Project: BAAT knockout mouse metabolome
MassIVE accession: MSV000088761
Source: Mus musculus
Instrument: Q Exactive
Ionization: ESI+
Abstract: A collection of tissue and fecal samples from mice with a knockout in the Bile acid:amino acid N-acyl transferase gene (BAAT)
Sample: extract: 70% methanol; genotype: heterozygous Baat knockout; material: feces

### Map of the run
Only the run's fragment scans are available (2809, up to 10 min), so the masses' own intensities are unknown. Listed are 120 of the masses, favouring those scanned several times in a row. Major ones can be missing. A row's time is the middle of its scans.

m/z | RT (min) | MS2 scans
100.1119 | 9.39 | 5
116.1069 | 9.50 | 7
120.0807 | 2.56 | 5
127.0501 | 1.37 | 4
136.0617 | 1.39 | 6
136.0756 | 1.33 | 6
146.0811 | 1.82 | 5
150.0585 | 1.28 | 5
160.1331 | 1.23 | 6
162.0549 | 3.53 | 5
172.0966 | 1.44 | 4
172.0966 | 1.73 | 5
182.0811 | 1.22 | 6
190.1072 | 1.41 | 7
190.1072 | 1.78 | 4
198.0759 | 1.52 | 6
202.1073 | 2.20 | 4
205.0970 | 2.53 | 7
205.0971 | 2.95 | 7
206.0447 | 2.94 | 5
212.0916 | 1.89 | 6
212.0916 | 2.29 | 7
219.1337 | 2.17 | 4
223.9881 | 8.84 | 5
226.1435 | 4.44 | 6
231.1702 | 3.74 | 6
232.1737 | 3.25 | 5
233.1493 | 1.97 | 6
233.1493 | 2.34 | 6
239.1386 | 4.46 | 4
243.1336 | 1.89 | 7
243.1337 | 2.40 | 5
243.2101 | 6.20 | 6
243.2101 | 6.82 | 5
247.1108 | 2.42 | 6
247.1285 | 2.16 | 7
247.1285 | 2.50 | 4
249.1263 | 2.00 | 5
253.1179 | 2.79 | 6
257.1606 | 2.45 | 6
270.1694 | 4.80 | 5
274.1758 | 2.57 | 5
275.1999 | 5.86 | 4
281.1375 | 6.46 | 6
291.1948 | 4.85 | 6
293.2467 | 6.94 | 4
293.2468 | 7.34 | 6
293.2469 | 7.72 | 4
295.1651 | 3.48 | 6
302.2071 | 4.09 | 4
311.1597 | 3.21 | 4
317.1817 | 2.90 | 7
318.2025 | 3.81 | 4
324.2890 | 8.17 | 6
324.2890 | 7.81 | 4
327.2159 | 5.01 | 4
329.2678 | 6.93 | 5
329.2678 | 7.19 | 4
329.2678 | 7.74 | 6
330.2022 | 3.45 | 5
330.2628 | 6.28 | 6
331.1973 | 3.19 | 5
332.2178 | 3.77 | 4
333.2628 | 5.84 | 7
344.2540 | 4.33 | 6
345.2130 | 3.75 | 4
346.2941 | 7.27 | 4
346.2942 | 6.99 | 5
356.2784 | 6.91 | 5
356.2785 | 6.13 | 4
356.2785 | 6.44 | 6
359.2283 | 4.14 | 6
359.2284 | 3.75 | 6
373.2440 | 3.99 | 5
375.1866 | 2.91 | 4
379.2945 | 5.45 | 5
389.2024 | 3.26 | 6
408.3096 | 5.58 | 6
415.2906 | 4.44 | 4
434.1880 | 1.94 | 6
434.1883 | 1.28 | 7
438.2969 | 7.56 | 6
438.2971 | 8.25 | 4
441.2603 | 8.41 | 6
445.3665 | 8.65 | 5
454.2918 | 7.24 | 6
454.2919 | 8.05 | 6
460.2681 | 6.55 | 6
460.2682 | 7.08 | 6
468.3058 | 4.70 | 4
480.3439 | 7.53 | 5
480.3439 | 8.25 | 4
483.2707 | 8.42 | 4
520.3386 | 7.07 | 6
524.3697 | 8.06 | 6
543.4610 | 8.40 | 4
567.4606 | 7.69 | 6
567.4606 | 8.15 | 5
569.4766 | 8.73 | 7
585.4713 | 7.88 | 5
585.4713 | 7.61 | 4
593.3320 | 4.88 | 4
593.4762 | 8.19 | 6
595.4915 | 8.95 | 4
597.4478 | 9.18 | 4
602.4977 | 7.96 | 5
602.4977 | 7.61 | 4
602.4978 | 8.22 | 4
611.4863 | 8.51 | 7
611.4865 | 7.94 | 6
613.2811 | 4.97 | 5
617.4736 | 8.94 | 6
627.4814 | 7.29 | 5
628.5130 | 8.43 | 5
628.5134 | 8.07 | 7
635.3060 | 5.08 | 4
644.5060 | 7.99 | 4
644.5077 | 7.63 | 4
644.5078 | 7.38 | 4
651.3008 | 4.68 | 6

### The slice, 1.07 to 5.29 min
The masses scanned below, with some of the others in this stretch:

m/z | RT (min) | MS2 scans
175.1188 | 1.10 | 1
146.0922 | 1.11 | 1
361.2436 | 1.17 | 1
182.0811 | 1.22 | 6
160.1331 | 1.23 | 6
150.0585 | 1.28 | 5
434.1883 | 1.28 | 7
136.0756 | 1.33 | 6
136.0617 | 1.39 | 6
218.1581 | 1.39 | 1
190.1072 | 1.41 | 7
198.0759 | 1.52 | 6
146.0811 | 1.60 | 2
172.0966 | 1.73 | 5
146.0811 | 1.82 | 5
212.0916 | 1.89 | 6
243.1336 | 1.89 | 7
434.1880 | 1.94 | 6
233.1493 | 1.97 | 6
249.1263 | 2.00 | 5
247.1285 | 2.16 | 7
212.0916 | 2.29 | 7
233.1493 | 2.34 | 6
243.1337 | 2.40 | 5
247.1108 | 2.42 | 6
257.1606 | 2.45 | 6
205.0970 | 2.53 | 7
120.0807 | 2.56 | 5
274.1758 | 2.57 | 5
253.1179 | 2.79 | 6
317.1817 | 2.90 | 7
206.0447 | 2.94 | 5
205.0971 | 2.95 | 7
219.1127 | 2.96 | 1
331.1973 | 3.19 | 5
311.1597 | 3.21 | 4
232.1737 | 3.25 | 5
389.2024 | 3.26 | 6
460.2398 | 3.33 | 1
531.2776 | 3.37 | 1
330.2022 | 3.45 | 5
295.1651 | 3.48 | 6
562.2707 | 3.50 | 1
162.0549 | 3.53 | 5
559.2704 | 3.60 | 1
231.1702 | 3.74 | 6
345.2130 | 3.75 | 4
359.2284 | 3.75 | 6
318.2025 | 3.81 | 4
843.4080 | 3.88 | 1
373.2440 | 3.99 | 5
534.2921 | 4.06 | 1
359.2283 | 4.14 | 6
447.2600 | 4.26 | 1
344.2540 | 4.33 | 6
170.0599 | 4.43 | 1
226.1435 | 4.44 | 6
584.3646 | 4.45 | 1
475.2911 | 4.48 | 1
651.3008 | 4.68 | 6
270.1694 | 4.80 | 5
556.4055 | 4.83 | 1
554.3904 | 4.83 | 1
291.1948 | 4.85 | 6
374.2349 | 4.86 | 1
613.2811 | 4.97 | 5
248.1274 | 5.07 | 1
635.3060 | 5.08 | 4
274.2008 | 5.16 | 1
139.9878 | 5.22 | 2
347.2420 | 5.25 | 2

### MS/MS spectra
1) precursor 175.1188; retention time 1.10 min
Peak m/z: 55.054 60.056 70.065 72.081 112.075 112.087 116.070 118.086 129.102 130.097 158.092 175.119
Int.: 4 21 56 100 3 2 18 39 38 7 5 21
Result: Composition C6H15N4O2+; not identified further.
Peaks: 175.119 precursor | 158.092 C6H12N3O2+ (loss of NH3) | 130.097 C5H12N3O+ (loss of CH3NO) | 118.086 C5H12NO2+ (loss of CH3N3) | 116.070 C5H10NO2+ (loss of CH5N3) | 72.081 C4H10N+ | 70.065 C4H8N+

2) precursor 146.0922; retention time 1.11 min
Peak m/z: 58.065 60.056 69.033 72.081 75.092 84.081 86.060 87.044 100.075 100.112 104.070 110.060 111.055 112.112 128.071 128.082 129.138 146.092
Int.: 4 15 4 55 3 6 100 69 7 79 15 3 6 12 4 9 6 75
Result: C5H12N3O2+; most likely C5H11N3O2 as [M+H]+. No structure assigned.
Peaks: 146.092 precursor | 128.082 C5H10N3O+ (loss of H2O) | 111.055 C5H7N2O+ (loss of H2O + NH3) | 104.070 C4H10NO2+ (loss of CH2N2) | 87.044 C4H7O2+ (loss of CH5N3) | 86.060 C4H8NO+ (loss of CH4N2O) | 72.081 C4H10N+ (loss of CH2N2O2) | 69.033 C4H5O+ (loss of CH7N3O)

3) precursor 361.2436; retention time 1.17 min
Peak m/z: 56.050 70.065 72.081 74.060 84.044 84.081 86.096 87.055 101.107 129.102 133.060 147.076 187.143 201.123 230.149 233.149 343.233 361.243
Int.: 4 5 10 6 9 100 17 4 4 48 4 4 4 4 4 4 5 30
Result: C16H33N4O5+; most likely C16H32N4O5 as [M+H]+. No structure assigned.
Ranked candidates for C16H32N4O5 [M+H]+: Thr-Lys-Leu, CC(C)CC(NC(=O)C(CCCCN)NC(=O)C(N)C(C)O)C(=O)O 27% | Thr-Lys-Ile, CCC(C)C(NC(=O)C(CCCCN)NC(=O)C(N)C(C)O)C(=O)O 5% | other 68%
Peaks: 361.243 precursor | 343.233 C16H31N4O4+ (loss of H2O) | 187.143 C9H19N2O2+ | 129.102 C6H13N2O+ | 101.107 C5H13N2+ | 86.096 C5H12N+ | 84.081 C5H10N+ | 84.044 C4H6NO+ | 74.060 C3H8NO+ | 72.081 C4H10N+ | 70.065 C4H8N+ | 56.050 C3H6N+

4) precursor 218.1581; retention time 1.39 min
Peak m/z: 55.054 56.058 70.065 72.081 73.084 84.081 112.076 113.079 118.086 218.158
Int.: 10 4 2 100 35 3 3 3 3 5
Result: C10H21N2O3+; most likely C10H20N2O3 as [M+H]+. No structure assigned. The selected precursor is its M+1 isotope peak.

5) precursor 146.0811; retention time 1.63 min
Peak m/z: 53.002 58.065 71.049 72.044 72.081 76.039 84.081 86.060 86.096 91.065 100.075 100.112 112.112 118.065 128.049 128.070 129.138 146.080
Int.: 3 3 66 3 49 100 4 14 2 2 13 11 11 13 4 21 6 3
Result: Composition C6H12NO3+; not identified further.
Peaks: 146.080 precursor | 128.070 C6H10NO2+ (loss of H2O) | 100.075 C5H10NO+ (loss of CH2O2) | 86.060 C4H8NO+ (loss of C2H4O2) | 76.039 C2H6NO2+ (loss of C4H6O) | 72.081 C4H10N+ (loss of C2H2O3) | 71.049 C4H7O+ (loss of C2H5NO2)

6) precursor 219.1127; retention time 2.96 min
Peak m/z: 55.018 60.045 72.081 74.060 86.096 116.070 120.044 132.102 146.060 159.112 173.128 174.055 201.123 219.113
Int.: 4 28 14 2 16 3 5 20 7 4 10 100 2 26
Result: Best ion formula, uncertain: C12H15N2O2+. This ion alone may not settle the call.
Peaks: 219.113 precursor | 174.055 C10H8NO2+ (loss of C2H7N) | 146.060 C9H8NO+ (loss of C3H7NO) | 120.044 C7H6NO+ (loss of C5H9NO) | 72.081 C4H10N+ | 60.045 C2H6NO+

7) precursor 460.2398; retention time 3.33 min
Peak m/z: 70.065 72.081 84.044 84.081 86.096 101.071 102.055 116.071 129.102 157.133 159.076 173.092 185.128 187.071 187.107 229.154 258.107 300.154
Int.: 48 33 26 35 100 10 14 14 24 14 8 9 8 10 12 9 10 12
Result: C19H34N5O8+; most likely C19H33N5O8 as [M+H]+. No structure assigned.
Peaks: 300.154 C13H22N3O5+ | 258.107 C10H16N3O5+ | 229.154 C11H21N2O3+ | 187.107 C8H15N2O3+ | 187.071 C7H11N2O4+ | 185.128 C9H17N2O2+ | 173.092 C7H13N2O3+ | 159.076 C6H11N2O3+ | 157.133 C8H17N2O+ | 129.102 C6H13N2O+ | 116.071 C5H10NO2+ | 102.055 C4H8NO2+ | 101.071 C4H9N2O+ | 86.096 C5H12N+ | 84.081 C5H10N+ | 84.044 C4H6NO+ | 72.081 C4H10N+ | 70.065 C4H8N+

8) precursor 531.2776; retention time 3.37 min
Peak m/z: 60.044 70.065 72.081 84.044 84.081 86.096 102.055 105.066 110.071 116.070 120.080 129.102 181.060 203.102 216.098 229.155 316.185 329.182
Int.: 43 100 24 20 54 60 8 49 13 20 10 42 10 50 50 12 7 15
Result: C22H39N6O9+; most likely C22H38N6O9 as [M+H]+. No structure assigned.
Peaks: 329.182 C14H25N4O5+ | 229.155 C11H21N2O3+ | 216.098 C8H14N3O4+ | 203.102 C8H15N2O4+ | 181.060 C8H9N2O3+ | 129.102 C6H13N2O+ | 120.080 C8H10N+ | 116.070 C5H10NO2+ | 110.071 C5H8N3+ | 105.066 C3H9N2O2+ | 102.055 C4H8NO2+ | 86.096 C5H12N+ | 84.081 C5H10N+ | 84.044 C4H6NO+ | 72.081 C4H10N+ | 70.065 C4H8N+ | 60.044 C2H6NO+

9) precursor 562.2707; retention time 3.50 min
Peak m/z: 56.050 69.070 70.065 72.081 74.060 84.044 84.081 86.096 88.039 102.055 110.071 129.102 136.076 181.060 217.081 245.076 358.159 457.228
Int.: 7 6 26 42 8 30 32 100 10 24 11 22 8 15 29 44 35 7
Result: C23H40N5O11+; most likely C23H39N5O11 as [M+H]+. No structure assigned.
Peaks: 457.228 C20H33N4O8+ | 358.159 C15H24N3O7+ | 245.076 C9H13N2O6+ | 217.081 C8H13N2O5+ | 181.060 C8H9N2O3+ | 136.076 C8H10NO+ | 129.102 C6H13N2O+ | 110.071 C5H8N3+ | 102.055 C4H8NO2+ | 88.039 C3H6NO2+ | 86.096 C5H12N+ | 84.081 C5H10N+ | 84.044 C4H6NO+ | 74.060 C3H8NO+ | 72.081 C4H10N+ | 70.065 C4H8N+ | 69.070 C5H9+ | 56.050 C3H6N+

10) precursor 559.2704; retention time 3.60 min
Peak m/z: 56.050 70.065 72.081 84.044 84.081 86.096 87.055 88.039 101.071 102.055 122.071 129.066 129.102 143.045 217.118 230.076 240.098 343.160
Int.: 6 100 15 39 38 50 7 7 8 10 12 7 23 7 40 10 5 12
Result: C23H39N6O10+; most likely C23H38N6O10 as [M+H]+. No structure assigned.
Peaks: 240.098 C10H14N3O4+ | 230.076 C8H12N3O5+ | 217.118 C9H17N2O4+ | 143.045 C5H7N2O3+ | 129.102 C6H13N2O+ | 129.066 C5H9N2O2+ | 122.071 C6H8N3+ | 102.055 C4H8NO2+ | 101.071 C4H9N2O+ | 88.039 C3H6NO2+ | 87.055 C3H7N2O+ | 86.096 C5H12N+ | 84.081 C5H10N+ | 84.044 C4H6NO+ | 72.081 C4H10N+ | 70.065 C4H8N+ | 56.050 C3H6N+

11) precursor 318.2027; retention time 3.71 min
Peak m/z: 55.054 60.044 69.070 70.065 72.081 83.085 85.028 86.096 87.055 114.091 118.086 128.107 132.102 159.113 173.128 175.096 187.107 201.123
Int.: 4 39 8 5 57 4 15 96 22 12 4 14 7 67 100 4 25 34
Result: Level 3: related to the [M+H]+ ion of Ser-Ile, CCC(C)C(NC(=O)C(N)CO)C(=O)O, with +C5H9NO (+99.0684 Da). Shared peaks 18, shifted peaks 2. Likely C14H27N3O5, observed as [M+H]+. Treat the relationship as a lead only.
Peaks: 201.123 C9H17N2O3+ | 187.107 C8H15N2O3+ | 173.128 C8H17N2O2+ | 159.113 C7H15N2O2+ | 132.102 C6H14NO2+ | 128.107 C7H14NO+ | 118.086 C5H12NO2+ | 87.055 C3H7N2O+ | 86.096 C5H12N+ | 72.081 C4H10N+ | 70.065 C4H8N+ | 69.070 C5H9+ | 60.044 C2H6NO+ | 55.054 C4H7+

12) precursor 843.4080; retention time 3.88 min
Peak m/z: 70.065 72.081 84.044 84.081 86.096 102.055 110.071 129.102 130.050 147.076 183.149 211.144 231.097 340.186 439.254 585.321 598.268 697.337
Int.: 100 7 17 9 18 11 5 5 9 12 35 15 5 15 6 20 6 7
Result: C36H59N8O15+; most likely C36H58N8O15 as [M+H]+. No structure assigned.
Peaks: 340.186 C16H26N3O5+ | 231.097 C9H15N2O5+ | 211.144 C11H19N2O2+ | 183.149 C10H19N2O+ | 147.076 C5H11N2O3+ | 130.050 C5H8NO3+ | 129.102 C6H13N2O+ | 110.071 C5H8N3+ | 102.055 C4H8NO2+ | 86.096 C5H12N+ | 84.081 C5H10N+ | 84.044 C4H6NO+ | 72.081 C4H10N+ | 70.065 C4H8N+

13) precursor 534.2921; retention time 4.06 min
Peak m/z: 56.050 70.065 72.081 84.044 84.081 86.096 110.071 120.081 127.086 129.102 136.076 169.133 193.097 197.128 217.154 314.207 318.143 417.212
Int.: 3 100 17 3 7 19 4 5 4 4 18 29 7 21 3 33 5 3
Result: C26H40N5O7+; most likely C26H39N5O7 as [M+H]+. No structure assigned.
Ranked candidates for C26H39N5O7 [M+H]+: CC(C)C(NC(=O)C(NC(=O)C1CCCN1C(=O)C(Cc1ccc(O)cc1)NC(=O)CN)C(C)C)C(=O)O (in silico) 19% | other 81%
Peaks: 318.143 C16H20N3O4+ | 314.207 C15H28N3O4+ | 197.128 C10H17N2O2+ | 193.097 C10H13N2O2+ | 169.133 C9H17N2O+ | 136.076 C8H10NO+ | 120.081 C8H10N+ | 110.071 C5H8N3+ | 86.096 C5H12N+ | 84.081 C5H10N+ | 72.081 C4H10N+ | 70.065 C4H8N+

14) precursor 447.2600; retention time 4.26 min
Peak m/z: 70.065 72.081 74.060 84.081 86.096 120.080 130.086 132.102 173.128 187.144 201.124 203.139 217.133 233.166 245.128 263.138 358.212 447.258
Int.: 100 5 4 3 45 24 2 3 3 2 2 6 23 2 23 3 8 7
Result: C23H35N4O5+; most likely C23H34N4O5 as [M+H]+. No structure assigned.
Ranked candidates for C23H34N4O5 [M+H]+: CC(C)CC(NC(=O)C(Cc1ccccc1)NC(=O)C1CCCN1)C(=O)NC(C)C(=O)O (in silico) 8% | CCC(C)C(NC(=O)C(Cc1ccccc1)NC(=O)C1CCCN1)C(=O)NC(C)C(=O)O (in silico) 7% | other 85%
Peaks: 447.258 precursor | 358.212 C20H28N3O3+ (loss of C3H7NO2) | 245.128 C14H17N2O2+ | 217.133 C13H17N2O+ | 203.139 C9H19N2O3+ | 120.080 C8H10N+ | 86.096 C5H12N+ | 74.060 C3H8NO+ | 72.081 C4H10N+ | 70.065 C4H8N+

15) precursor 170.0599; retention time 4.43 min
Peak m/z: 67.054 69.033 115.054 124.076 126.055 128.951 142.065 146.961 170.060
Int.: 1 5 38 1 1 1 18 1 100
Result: Composition C11H8NO+; not identified further.
Ranked candidates: 2H-indeno[1,2-c]pyrrol-4-one, O=C1c2ccccc2-c2c[nH]cc21 as [M+H]+ 6% | Indoleacrylic acid, O=C(O)C=Cc1c[nH]c2ccccc12 as [M+H-H2O]+ 5% | other 89%
Peaks: 170.060 precursor | 142.065 C10H8N+ (loss of CO) | 115.054 C9H7+ (loss of C2HNO)

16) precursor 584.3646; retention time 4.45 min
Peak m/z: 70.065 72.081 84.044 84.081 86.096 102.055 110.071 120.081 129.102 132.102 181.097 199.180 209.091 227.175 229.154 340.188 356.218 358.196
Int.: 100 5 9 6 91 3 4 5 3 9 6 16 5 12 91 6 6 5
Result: Best ion formula, uncertain: C28H50N5O8+.
Peaks: 358.196 C16H28N3O6+ | 356.218 C17H30N3O5+ | 229.154 C11H21N2O3+ | 227.175 C12H23N2O2+ | 209.091 C10H13N2O3+ | 199.180 C11H23N2O+ | 181.097 C9H13N2O2+ | 132.102 C6H14NO2+ | 120.081 C8H10N+ | 86.096 C5H12N+ | 84.081 C5H10N+ | 84.044 C4H6NO+ | 72.081 C4H10N+ | 70.065 C4H8N+

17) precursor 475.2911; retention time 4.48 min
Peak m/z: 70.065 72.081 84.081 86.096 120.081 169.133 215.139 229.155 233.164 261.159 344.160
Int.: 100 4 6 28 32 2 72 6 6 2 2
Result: Composition C25H39N4O5+; not identified further.
Peaks: 233.164 C14H21N2O+ | 229.155 C11H21N2O3+ | 215.139 C10H19N2O3+ | 120.081 C8H10N+ | 86.096 C5H12N+ | 84.081 C5H10N+ | 70.065 C4H8N+

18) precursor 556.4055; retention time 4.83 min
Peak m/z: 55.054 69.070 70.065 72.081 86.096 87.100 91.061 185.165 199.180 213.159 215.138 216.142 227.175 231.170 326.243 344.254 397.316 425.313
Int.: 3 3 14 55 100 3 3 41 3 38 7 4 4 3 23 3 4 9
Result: C28H54N5O6+; most likely C28H53N5O6 as [M+H]+. No structure assigned.
Peaks: 397.316 C21H41N4O3+ | 326.243 C17H32N3O3+ | 215.138 C10H19N2O3+ | 213.159 C11H21N2O2+ | 185.165 C10H21N2O+ | 86.096 C5H12N+ | 72.081 C4H10N+ | 70.065 C4H8N+

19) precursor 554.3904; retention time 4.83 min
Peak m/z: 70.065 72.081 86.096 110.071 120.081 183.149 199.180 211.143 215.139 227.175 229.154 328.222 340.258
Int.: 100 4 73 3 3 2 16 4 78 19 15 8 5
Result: C28H52N5O6+; most likely C28H51N5O6 as [M+H]+. No structure assigned.
Peaks: 340.258 C18H34N3O3+ | 328.222 C16H30N3O4+ | 229.154 C11H21N2O3+ | 227.175 C12H23N2O2+ | 215.139 C10H19N2O3+ | 199.180 C11H23N2O+ | 86.096 C5H12N+ | 72.081 C4H10N+ | 70.065 C4H8N+

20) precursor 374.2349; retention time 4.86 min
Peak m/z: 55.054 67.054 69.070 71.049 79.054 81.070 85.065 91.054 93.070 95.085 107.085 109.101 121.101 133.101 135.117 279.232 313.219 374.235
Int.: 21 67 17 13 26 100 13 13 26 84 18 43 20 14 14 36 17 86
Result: Best formula C19H35NO4S as [M+H]+; not identified further.
Peaks: 374.235 precursor | 313.219 C18H33O2S+ (loss of CH3NO2) | 279.232 C18H31O2+ (loss of CH5NO2S) | 135.117 C10H15+ | 133.101 C10H13+ | 121.101 C9H13+ | 109.101 C8H13+ | 107.085 C8H11+ | 95.085 C7H11+ | 93.070 C7H9+ | 91.054 C7H7+ | 85.065 C5H9O+ | 81.070 C6H9+ | 79.054 C6H7+ | 71.049 C4H7O+ | 69.070 C5H9+ | 67.054 C5H7+ | 55.054 C4H7+

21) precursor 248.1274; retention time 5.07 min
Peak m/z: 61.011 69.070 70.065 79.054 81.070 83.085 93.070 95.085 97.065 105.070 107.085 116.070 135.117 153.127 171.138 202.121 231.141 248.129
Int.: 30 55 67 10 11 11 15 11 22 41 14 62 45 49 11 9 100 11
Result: Best ion formula, uncertain: C14H18NO3+.
Peaks: 248.129 precursor | 135.117 C10H15+ | 116.070 C5H10NO2+ | 107.085 C8H11+ | 105.070 C8H9+ | 97.065 C6H9O+ | 95.085 C7H11+ | 93.070 C7H9+ | 83.085 C6H11+ | 81.070 C6H9+ | 79.054 C6H7+ | 70.065 C4H8N+ | 69.070 C5H9+

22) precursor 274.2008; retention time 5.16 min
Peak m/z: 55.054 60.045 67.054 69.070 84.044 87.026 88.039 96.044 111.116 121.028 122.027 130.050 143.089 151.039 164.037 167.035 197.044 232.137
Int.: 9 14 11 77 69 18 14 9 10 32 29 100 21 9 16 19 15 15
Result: C14H28NO4+; most likely C14H27NO4 as [M+H]+. No structure assigned.
Peaks: 130.050 C5H8NO3+ | 121.028 C7H5O2+ | 111.116 C8H15+ | 96.044 C5H6NO+ | 88.039 C3H6NO2+ | 84.044 C4H6NO+ | 69.070 C5H9+ | 67.054 C5H7+ | 60.045 C2H6NO+ | 55.054 C4H7+

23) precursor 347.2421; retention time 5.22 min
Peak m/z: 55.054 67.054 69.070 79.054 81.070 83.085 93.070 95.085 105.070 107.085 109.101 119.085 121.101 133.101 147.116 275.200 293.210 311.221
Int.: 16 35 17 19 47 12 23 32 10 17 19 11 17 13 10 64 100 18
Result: C18H35O6+; most likely C18H34O6 as [M+H]+. No structure assigned.
Peaks: 311.221 C18H31O4+ (loss of 2 H2O) | 293.210 C18H29O3+ (loss of 3 H2O) | 275.200 C18H27O2+ | 147.116 C11H15+ | 133.101 C10H13+ | 121.101 C9H13+ | 119.085 C9H11+ | 109.101 C8H13+ | 107.085 C8H11+ | 105.070 C8H9+ | 95.085 C7H11+ | 93.070 C7H9+ | 83.085 C6H11+ | 81.070 C6H9+ | 79.054 C6H7+ | 69.070 C5H9+ | 67.054 C5H7+ | 55.054 C4H7+

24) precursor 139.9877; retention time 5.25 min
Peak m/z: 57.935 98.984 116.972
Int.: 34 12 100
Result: Likely inorganic or metal-containing ion.

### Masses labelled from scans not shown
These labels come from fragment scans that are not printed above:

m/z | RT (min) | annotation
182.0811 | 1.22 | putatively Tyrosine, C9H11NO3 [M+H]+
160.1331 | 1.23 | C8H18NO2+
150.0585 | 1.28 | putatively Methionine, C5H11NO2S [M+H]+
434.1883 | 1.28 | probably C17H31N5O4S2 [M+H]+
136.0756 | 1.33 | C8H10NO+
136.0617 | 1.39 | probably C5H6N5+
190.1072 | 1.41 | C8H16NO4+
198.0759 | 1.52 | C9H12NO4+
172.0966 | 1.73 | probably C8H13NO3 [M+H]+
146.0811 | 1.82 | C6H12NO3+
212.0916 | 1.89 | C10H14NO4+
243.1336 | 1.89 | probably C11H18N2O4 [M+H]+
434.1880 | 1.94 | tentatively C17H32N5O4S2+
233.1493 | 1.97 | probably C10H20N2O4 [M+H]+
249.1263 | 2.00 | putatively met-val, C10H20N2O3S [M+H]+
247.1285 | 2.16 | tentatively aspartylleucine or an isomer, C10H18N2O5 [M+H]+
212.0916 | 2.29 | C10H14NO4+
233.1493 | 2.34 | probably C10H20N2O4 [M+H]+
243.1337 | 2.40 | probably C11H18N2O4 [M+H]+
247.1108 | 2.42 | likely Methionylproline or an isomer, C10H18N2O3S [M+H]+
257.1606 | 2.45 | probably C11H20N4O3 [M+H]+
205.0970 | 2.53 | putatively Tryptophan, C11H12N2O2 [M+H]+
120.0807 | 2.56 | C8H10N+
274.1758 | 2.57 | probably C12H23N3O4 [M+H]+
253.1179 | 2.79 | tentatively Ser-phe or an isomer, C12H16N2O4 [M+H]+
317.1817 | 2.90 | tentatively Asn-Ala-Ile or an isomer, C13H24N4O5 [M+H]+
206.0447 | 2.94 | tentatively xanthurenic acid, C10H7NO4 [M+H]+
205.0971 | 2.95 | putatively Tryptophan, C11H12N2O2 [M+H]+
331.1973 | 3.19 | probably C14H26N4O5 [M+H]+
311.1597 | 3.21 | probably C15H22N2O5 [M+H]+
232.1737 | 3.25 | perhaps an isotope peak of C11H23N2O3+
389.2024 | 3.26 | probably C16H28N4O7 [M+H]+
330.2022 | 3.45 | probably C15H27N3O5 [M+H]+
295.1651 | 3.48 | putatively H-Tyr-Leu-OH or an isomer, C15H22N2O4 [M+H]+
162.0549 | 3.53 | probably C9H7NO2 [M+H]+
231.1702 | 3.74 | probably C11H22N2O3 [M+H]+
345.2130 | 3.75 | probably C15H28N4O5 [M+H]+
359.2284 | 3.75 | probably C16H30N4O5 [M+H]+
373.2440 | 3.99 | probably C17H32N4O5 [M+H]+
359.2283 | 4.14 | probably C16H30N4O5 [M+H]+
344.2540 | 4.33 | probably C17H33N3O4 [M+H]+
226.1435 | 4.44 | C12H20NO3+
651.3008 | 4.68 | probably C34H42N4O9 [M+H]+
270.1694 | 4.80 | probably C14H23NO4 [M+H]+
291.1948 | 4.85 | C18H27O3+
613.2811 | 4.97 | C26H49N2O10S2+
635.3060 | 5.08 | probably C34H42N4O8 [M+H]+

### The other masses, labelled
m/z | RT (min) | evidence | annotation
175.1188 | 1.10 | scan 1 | C6H15N4O2+
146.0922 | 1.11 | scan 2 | probably C5H11N3O2 [M+H]+
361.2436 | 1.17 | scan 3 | probably C16H32N4O5 [M+H]+
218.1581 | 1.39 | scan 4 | perhaps an isotope peak of C10H21N2O3+
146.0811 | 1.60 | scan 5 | C6H12NO3+
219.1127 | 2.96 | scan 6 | tentatively C12H15N2O2+
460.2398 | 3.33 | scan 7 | probably C19H33N5O8 [M+H]+
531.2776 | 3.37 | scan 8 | probably C22H38N6O9 [M+H]+
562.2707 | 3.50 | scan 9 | probably C23H39N5O11 [M+H]+
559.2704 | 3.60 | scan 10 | probably C23H38N6O10 [M+H]+
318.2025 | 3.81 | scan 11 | probably C14H27N3O5 [M+H]+
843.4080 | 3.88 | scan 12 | probably C36H58N8O15 [M+H]+
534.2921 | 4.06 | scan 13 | probably C26H39N5O7 [M+H]+
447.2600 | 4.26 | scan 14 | probably C23H34N4O5 [M+H]+
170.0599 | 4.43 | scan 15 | C11H8NO+
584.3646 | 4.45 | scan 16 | tentatively C28H50N5O8+
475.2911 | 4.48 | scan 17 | C25H39N4O5+
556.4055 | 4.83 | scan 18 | probably C28H53N5O6 [M+H]+
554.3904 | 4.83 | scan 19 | probably C28H51N5O6 [M+H]+
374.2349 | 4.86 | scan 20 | probably C19H35NO4S [M+H]+
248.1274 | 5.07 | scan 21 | tentatively C14H18NO3+
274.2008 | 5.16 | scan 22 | probably C14H27NO4 [M+H]+
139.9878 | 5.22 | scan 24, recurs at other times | probably an inorganic or metal-containing ion (perhaps background, or a peak's tail)
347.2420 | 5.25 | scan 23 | probably C18H34O6 [M+H]+